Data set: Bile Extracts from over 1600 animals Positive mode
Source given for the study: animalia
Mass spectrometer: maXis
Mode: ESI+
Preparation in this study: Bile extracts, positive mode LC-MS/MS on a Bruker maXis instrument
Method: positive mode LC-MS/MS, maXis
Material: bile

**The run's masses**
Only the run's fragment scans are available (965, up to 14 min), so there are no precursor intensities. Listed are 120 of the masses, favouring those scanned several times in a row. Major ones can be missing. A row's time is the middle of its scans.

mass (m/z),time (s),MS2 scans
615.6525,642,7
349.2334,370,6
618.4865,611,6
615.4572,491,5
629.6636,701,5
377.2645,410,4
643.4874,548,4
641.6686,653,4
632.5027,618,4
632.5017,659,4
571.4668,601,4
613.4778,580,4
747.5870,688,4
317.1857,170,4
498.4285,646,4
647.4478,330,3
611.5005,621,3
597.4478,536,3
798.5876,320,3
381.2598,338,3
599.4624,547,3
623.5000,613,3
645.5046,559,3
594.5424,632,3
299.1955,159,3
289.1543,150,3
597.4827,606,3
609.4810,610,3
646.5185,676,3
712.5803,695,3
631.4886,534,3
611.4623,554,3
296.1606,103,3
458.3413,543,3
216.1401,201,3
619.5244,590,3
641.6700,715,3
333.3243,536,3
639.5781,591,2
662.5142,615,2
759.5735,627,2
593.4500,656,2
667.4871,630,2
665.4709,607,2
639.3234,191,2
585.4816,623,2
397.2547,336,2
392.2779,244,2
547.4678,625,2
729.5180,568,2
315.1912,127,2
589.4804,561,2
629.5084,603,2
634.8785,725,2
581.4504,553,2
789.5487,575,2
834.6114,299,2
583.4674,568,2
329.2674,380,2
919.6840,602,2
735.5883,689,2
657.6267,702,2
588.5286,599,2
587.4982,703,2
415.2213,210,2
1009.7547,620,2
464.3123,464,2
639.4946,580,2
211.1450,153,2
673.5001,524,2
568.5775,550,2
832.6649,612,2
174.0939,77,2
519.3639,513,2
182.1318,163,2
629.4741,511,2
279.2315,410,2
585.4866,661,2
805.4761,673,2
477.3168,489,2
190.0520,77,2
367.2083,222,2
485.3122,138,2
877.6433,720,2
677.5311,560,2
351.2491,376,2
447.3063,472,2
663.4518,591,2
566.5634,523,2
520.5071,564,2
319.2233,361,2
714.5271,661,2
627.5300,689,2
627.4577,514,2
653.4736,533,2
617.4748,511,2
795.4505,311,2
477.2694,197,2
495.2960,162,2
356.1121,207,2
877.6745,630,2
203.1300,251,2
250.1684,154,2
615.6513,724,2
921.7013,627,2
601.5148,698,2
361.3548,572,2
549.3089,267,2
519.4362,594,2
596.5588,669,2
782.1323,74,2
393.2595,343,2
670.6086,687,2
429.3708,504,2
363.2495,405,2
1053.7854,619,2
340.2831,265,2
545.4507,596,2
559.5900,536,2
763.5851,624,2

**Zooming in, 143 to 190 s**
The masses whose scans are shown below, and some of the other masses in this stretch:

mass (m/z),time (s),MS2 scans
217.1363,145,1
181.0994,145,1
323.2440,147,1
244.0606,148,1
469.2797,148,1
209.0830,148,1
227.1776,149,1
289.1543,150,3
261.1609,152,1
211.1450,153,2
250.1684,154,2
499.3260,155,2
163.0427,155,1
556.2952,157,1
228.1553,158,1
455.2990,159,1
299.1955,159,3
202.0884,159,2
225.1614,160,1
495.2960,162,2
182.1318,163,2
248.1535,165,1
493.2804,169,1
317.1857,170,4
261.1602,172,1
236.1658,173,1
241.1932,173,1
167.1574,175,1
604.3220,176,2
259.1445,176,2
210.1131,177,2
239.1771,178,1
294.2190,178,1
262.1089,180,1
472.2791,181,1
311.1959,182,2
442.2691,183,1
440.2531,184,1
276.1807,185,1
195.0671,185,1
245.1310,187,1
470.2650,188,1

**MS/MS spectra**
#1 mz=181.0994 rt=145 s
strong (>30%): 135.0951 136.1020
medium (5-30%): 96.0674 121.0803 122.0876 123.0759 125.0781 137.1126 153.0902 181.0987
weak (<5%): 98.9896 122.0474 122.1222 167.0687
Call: Best ion formula, uncertain: C6H17N2O2S+. May be an in-source fragment. Confidence 0.83.
Peaks: 98.9896 C4H3OS+ | 121.0803 C4H13N2S+ (loss of C2H4O2) | 135.0951 C5H15N2S+ (loss of CH2O2) | 181.0987 C6H17N2O2S+ precursor

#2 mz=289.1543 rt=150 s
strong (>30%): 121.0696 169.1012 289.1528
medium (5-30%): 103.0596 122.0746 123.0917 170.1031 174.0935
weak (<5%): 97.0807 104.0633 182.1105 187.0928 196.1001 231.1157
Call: Low-mass fragments fit 169.1012 C13H13+, 123.0917 C7H11N2+. No formula scored well. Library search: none.

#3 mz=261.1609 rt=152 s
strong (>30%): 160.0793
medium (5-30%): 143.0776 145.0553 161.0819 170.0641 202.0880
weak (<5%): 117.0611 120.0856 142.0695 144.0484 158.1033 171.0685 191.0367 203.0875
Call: Precursor loses C3H9N to 202.0880. Formula candidates: C12H25N2O2S+ 0.18. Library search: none.

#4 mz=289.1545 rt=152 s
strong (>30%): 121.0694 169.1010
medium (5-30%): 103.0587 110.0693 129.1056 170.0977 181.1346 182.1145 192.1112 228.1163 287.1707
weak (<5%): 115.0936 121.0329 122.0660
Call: Best ion formula, uncertain: C16H21N2O3+. Confidence 0.53.
Peaks: 169.1010 C13H13+ | 170.0977 C12H12N+ | 181.1346 C10H17N2O+

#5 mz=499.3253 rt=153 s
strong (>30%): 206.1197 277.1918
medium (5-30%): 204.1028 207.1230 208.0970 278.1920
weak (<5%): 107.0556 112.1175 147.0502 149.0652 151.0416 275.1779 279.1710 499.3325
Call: The ion is C28H43N4O4+. Much of the strong signal is not assigned to this ion.

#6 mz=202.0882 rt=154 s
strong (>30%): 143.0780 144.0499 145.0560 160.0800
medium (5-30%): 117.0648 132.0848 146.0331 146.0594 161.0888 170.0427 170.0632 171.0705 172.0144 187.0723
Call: Precursor loses CH4O to 170.0632. No formula scored well. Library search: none.

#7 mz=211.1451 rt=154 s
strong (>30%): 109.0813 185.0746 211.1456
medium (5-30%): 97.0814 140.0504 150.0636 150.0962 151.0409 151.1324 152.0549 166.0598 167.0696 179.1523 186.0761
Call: Best ion formula, uncertain: C11H19N2O2+. A better scan would help confirm this. Much of the strong signal is not assigned to this ion.

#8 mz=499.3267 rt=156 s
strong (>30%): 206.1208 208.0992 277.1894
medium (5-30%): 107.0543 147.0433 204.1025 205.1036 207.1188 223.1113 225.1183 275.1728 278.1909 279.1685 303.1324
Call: Ion C28H43N4O4+, likely [M+H]+ of C28H42N4O4; structure open. Confidence 0.91. Class: Phenols. A better scan would help confirm this.
Peaks: 147.0433 C9H7O2+ | 204.1025 C12H14NO2+ | 223.1113 C16H15O+ | 279.1685 C15H23N2O3+ | 303.1324 C16H19N2O4+
Ranked candidates for C28H42N4O4 [M+H]+: O=C(CCc1ccccc1O)NCCCNCCCCNCCCNC(=O)CCc1ccccc1O (37%) | O=C(CCc1ccc(O)cc1)NCCCNCCCCNCCCNC(=O)CCc1ccc(O)cc1 (25%) | none of these (38%)

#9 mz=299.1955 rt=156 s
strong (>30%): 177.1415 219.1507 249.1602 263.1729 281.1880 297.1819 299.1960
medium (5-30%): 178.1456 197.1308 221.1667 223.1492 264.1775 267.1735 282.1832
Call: Precursor loses 2 H2O to 263.1729. Formula candidates: C15H27N2O4+ 0.86. The first would be C15H26N2O4 as [M+H]+. Assuming C15H27N2O4+: assigned product ions: 281.1880 C15H25N2O3+, 263.1729 C15H23N2O2+, 249.1602 C14H21N2O2+, 221.1667 C13H21N2O+, 219.1507 C13H19N2O+. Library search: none.

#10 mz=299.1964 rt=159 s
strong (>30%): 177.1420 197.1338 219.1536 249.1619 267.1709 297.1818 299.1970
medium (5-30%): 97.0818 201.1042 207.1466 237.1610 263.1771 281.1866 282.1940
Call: Precursor loses H2O to 281.1866, CH4O to 267.1709, 2 H2O to 263.1771. Formula candidates: C15H27N2O4+ 0.77. The first would be C15H26N2O4 as [M+H]+. Assuming C15H27N2O4+: fragment formulas: 281.1866 C15H25N2O3+, 267.1709 C14H23N2O3+, 263.1771 C15H23N2O2+, 249.1619 C14H21N2O2+, 237.1610 C13H21N2O2+. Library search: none.

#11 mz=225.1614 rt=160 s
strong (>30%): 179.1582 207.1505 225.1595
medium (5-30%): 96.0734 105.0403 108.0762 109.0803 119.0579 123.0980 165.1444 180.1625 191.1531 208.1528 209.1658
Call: The ion is C12H21N2O2+. A better scan would help confirm this.

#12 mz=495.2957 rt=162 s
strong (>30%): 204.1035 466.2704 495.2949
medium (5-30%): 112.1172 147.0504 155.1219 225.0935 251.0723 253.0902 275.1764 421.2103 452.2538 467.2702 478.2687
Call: Ion C28H39N4O4+, likely [M+H]+ of C28H38N4O4; structure open. A better scan would help confirm this. Confidence 0.89.
Peaks: 204.1035 C12H14NO2+ | 253.0902 C10H13N4O4+ | 421.2103 C25H29N2O4+ (loss of C3H10N2) | 452.2538 C26H34N3O4+ (loss of C2H5N) | 466.2704 C27H36N3O4+ (loss of CH3N) | 478.2687 C28H36N3O4+ (loss of NH3) | 495.2949 C28H39N4O4+ precursor
Ranked candidates for C28H38N4O4 [M+H]+: O=C1CC(c2ccc(O)cc2)NCCCNCCCCN(C(=O)C=Cc2ccc(O)cc2)CCCN1 (23%) | none of these (77%)

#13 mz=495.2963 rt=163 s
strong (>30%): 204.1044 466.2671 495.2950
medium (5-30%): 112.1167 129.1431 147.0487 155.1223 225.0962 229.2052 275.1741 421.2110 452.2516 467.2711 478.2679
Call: The ion is C28H39N4O4+. Confidence 0.96.
Peaks: 225.0962 C9H13N4O3+ | 275.1741 C16H23N2O2+ | 421.2110 C25H29N2O4+ (loss of C3H10N2) | 452.2516 C26H34N3O4+ (loss of C2H5N) | 466.2671 C27H36N3O4+ (loss of CH3N) | 478.2679 C28H36N3O4+ (loss of NH3) | 495.2950 C28H39N4O4+ precursor

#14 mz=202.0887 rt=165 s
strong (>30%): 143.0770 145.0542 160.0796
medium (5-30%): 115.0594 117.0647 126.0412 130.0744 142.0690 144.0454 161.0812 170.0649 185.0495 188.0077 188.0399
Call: Precursor loses C2H2O to 160.0796, C2H4O2 to 142.0690. Formula candidates: C9H16NO2S+ 0.21. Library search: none.

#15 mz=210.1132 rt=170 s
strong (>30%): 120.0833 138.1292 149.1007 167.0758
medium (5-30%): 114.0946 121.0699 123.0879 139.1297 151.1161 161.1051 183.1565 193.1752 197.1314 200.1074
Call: Best ion formula, uncertain: C11H16NO3+. A better scan would help confirm this.

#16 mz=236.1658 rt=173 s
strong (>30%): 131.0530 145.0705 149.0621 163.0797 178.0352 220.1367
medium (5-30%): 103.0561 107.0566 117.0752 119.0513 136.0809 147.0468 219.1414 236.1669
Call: Formula candidates: C11H26NO2S+ 0.09. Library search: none.

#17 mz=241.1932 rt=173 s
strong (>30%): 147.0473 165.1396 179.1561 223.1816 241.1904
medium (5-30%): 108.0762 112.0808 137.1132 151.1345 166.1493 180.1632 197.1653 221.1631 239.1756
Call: Precursor loses H2O to 223.1816. Low-mass fragments fit 165.1396 C10H17N2+. No formula scored well. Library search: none.

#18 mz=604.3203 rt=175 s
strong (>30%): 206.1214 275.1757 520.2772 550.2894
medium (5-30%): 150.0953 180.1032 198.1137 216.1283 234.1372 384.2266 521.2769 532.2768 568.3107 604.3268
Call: Precursor loses 3 H2O to 550.2894. No formula scored well. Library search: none.

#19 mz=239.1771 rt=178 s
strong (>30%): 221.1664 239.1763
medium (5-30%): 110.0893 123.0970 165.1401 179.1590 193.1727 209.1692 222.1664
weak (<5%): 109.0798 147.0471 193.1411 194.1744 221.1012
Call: Ion C13H23N2O2+, likely [M+H]+ of C13H22N2O2; structure open. A better scan would help confirm this. Confidence 0.88.
Peaks: 221.1664 C13H21N2O+ (loss of H2O) | 239.1763 C13H23N2O2+ precursor

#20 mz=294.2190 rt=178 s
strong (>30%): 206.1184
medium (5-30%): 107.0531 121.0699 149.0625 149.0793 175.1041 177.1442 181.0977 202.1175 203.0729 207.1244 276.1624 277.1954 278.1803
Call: Formula candidates: C16H28N3O2+ 0.17. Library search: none.

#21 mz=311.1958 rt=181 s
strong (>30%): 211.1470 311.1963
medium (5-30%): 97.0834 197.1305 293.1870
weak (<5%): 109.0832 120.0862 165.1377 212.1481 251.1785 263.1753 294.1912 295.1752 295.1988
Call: Precursor loses H2O to 293.1870. Formula candidates: C16H27N2O4+ 0.65. The first would be C16H26N2O4 as [M+H]+. Assuming C16H27N2O4+: assigned product ions: 293.1870 C16H25N2O3+, 263.1753 C15H23N2O2+, 197.1305 C15H17+, 165.1377 C10H17N2+. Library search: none.

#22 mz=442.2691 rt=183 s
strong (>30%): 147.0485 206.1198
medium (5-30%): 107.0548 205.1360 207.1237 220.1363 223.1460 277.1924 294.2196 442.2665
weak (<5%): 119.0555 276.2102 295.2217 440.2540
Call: Ion C25H36N3O4+, likely [M+H]+ of C25H35N3O4; structure open. Much of the strong signal is not assigned to this ion.

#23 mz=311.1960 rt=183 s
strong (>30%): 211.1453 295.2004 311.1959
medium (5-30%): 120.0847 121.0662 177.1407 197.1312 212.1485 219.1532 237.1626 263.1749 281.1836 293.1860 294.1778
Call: Best ion formula, uncertain: C16H27N2O4+. Confidence 0.55.
Peaks: 121.0662 C8H9O+ | 197.1312 C15H17+ | 211.1453 C11H19N2O2+ | 263.1749 C15H23N2O2+ (loss of CH4O2) | 281.1836 C15H25N2O3+ (loss of CH2O) | 293.1860 C16H25N2O3+ (loss of H2O) | 311.1959 C16H27N2O4+ precursor

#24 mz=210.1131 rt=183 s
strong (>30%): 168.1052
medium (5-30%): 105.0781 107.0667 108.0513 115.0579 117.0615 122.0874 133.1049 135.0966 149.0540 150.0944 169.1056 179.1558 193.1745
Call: Best ion formula, uncertain: C11H16NO3+. A better scan would help confirm this. Much of the strong signal is not assigned to this ion.

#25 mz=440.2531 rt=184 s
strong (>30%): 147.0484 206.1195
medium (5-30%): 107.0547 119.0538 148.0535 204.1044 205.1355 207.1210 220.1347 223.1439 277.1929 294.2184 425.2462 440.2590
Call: The ion is C25H34N3O4+. A better scan would help confirm this.

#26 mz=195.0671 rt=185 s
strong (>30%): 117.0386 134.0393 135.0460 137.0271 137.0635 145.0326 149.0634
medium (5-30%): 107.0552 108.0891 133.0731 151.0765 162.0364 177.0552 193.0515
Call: Precursor loses CO2 to 151.0765, C2H4O2 to 135.0460. No formula scored well. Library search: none.

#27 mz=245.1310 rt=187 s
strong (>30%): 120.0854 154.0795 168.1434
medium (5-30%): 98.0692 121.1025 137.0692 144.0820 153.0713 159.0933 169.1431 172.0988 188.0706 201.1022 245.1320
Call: Low-mass fragments fit 121.1025 C9H13+. No formula scored well. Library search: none.

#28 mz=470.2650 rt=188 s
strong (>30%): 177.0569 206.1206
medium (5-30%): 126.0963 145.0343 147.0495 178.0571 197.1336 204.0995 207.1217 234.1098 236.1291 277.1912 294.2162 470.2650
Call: Ion C26H36N3O5+, likely [M+H]+ of C26H35N3O5; structure open. Confidence 0.75.
Peaks: 197.1336 C15H17+ | 236.1291 C13H18NO3+ | 277.1912 C16H25N2O2+ | 294.2162 C16H28N3O2+ | 470.2650 C26H36N3O5+ precursor

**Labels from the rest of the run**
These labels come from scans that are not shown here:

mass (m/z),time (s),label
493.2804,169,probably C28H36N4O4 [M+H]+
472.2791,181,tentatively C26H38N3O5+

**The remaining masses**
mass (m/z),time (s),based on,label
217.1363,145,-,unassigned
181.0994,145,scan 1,tentatively C6H17N2O2S+
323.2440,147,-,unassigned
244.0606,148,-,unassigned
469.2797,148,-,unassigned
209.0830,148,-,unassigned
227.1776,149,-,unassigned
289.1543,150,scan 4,tentatively C16H21N2O3+
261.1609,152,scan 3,unassigned
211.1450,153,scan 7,tentatively C11H19N2O2+ (the spectrum may be mixed)
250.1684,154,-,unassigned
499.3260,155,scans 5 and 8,probably C28H42N4O4 [M+H]+
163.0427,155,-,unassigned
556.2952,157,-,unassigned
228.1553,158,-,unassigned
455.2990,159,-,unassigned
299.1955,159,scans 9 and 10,unassigned
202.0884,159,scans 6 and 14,unassigned
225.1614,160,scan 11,probably C12H21N2O2+
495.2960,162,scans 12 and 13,probably C28H38N4O4 [M+H]+
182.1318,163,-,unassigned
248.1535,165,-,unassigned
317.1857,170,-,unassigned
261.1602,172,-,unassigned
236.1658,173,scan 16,unassigned
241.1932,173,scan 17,unassigned
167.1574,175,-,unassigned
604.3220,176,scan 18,unassigned
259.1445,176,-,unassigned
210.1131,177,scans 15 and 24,tentatively C11H16NO3+
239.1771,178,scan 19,probably C13H22N2O2 [M+H]+
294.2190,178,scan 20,unassigned
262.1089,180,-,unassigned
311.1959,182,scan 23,tentatively C16H27N2O4+
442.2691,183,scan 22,probably C25H35N3O4 [M+H]+ (the spectrum may be mixed)
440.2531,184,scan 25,probably C25H34N3O4+
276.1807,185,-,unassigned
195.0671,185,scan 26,unassigned
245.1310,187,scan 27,unassigned
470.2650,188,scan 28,probably C26H35N3O5 [M+H]+